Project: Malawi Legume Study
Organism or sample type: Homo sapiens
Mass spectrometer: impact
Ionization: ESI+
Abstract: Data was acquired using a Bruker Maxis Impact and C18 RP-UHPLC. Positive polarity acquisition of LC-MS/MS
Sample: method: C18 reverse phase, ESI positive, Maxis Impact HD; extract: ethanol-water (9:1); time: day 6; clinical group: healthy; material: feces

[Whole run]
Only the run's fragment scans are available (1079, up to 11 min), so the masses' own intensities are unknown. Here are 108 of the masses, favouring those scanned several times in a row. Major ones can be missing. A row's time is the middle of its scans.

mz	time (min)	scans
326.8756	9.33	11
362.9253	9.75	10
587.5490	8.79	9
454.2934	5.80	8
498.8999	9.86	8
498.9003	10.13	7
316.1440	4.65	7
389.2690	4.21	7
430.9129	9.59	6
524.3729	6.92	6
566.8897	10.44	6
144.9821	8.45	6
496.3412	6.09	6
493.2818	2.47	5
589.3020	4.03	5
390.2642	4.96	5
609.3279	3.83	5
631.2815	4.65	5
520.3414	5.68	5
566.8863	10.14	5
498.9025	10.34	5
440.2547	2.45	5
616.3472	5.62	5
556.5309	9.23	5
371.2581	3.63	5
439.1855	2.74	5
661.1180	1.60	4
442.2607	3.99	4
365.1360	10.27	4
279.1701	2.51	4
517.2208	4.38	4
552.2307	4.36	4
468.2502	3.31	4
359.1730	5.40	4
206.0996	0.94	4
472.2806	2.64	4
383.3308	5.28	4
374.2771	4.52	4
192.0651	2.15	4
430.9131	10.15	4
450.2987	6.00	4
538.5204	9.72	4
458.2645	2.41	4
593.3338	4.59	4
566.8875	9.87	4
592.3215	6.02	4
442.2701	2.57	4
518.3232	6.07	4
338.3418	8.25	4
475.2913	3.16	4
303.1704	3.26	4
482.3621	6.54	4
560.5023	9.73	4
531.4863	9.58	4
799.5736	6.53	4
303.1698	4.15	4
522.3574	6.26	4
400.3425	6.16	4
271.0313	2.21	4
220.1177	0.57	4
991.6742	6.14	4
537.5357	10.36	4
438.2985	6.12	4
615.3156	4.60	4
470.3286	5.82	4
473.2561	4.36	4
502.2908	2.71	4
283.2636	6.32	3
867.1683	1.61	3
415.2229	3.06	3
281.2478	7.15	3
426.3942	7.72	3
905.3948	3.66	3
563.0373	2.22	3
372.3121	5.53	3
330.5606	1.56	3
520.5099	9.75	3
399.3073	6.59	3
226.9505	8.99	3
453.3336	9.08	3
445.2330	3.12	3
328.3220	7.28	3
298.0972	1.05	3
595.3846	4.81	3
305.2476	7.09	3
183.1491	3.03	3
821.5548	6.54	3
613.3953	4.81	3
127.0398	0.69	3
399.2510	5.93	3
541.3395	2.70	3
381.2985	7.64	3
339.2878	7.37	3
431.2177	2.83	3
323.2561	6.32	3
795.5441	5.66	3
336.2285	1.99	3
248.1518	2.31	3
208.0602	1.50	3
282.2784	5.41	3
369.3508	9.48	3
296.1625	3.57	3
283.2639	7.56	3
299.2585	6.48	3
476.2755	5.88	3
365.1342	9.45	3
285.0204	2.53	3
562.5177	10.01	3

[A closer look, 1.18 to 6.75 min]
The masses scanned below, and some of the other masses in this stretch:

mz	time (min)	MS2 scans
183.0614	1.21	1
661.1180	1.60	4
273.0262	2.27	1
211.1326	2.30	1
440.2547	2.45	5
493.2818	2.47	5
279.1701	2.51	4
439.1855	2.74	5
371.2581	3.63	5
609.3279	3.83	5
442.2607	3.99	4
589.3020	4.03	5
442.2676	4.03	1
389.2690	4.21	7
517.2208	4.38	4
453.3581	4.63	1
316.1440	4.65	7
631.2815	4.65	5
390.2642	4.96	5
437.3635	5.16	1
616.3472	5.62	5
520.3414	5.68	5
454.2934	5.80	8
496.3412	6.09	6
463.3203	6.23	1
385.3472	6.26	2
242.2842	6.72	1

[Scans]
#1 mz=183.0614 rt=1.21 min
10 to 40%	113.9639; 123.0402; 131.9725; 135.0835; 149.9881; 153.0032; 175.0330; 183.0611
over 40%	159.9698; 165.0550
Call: Mass differences fit C2H4O2 to 123.0402. No formula scored well. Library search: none.

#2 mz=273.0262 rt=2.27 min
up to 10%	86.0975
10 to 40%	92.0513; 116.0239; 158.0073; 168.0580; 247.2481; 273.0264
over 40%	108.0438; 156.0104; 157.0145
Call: No formula scored well. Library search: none.

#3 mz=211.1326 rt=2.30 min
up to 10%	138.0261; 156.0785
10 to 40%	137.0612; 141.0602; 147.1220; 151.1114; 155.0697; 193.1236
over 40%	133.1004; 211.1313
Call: Composition C12H19O3+; not identified further. Estimated probability 1.00.
Assigned peaks: m/z 211.1313 C12H19O3+ (precursor) | m/z 193.1236 C12H17O2+ (loss of H2O) | m/z 155.0697 C8H11O3+ (loss of C4H8) | m/z 151.1114 C10H15O+ (loss of C2H4O2) | m/z 133.1004 C10H13+ (loss of C2H6O3)
Possible structures for C12H18O3 [M+H]+ (probability): Jasmonic acid, CCC=CCC1C(=O)CCC1CC(=O)O, p=0.22 | not listed, p=0.78

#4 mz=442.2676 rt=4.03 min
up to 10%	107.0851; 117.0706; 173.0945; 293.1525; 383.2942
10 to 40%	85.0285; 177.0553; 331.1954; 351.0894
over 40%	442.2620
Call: By mass alone: 117.0706 C9H9+, 107.0851 C8H11+, 85.0285 C4H5O2+. No formula scored well. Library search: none.

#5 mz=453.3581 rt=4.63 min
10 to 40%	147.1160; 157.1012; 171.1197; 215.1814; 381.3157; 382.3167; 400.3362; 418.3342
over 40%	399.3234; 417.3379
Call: Composition C27H49O5+; not identified further. Estimated probability 1.00.
Assigned peaks: m/z 417.3379 C27H45O3+ (loss of 2 H2O) | m/z 399.3234 C27H43O2+ (loss of 3 H2O) | m/z 381.3157 C27H41O+ | m/z 157.1012 C12H13+ | m/z 147.1160 C11H15+

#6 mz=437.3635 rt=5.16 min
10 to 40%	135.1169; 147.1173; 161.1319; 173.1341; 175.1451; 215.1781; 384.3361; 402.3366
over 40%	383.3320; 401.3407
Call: C27H49O4+; most likely C27H48O4 as [M+H]+. No structure assigned. Estimated probability 0.98.
Assigned peaks: m/z 401.3407 C27H45O2+ (loss of 2 H2O) | m/z 383.3320 C27H43O+ (loss of 3 H2O) | m/z 215.1781 C16H23+ | m/z 161.1319 C12H17+ | m/z 147.1173 C11H15+ | m/z 135.1169 C10H15+

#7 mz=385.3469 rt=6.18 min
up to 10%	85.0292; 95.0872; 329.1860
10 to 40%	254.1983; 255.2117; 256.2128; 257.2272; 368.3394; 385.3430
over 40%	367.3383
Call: Composition C27H45O+; not identified further. Estimated probability 1.00. Likely class: Steroids and steroid derivatives.
Assigned peaks: m/z 385.3430 C27H45O+ (precursor) | m/z 367.3383 C27H43+ (loss of H2O) | m/z 257.2272 C19H29+ | m/z 255.2117 C19H27+

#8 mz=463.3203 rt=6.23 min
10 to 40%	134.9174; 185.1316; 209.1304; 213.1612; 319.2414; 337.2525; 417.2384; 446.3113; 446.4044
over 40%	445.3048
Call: No formula scored well. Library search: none.

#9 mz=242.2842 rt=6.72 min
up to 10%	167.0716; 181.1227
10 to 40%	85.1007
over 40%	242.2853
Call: Composition C16H36N+; not identified further. Estimated probability 1.00. Likely class: Organonitrogen compounds.
Assigned peaks: m/z 242.2853 C16H36N+ (precursor) | m/z 85.1007 C6H13+

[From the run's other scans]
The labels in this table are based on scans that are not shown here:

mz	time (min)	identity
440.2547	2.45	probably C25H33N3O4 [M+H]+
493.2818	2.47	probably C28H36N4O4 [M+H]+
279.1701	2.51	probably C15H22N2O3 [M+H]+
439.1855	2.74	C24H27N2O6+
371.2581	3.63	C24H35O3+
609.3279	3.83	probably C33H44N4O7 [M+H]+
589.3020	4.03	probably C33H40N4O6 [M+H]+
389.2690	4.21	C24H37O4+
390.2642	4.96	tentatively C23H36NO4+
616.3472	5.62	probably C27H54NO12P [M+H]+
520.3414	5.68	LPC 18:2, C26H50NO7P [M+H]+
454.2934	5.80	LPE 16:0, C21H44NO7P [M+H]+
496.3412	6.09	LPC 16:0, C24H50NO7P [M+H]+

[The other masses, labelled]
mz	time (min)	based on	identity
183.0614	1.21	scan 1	unlabelled
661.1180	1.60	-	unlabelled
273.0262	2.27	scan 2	unlabelled
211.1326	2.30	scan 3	C12H19O3+
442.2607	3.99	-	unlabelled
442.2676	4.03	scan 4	unlabelled
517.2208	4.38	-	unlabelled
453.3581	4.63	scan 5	C27H49O5+
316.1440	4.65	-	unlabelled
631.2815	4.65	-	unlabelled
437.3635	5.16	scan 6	probably C27H48O4 [M+H]+
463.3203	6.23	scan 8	unlabelled
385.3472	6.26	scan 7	C27H45O+
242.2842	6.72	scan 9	C16H36N+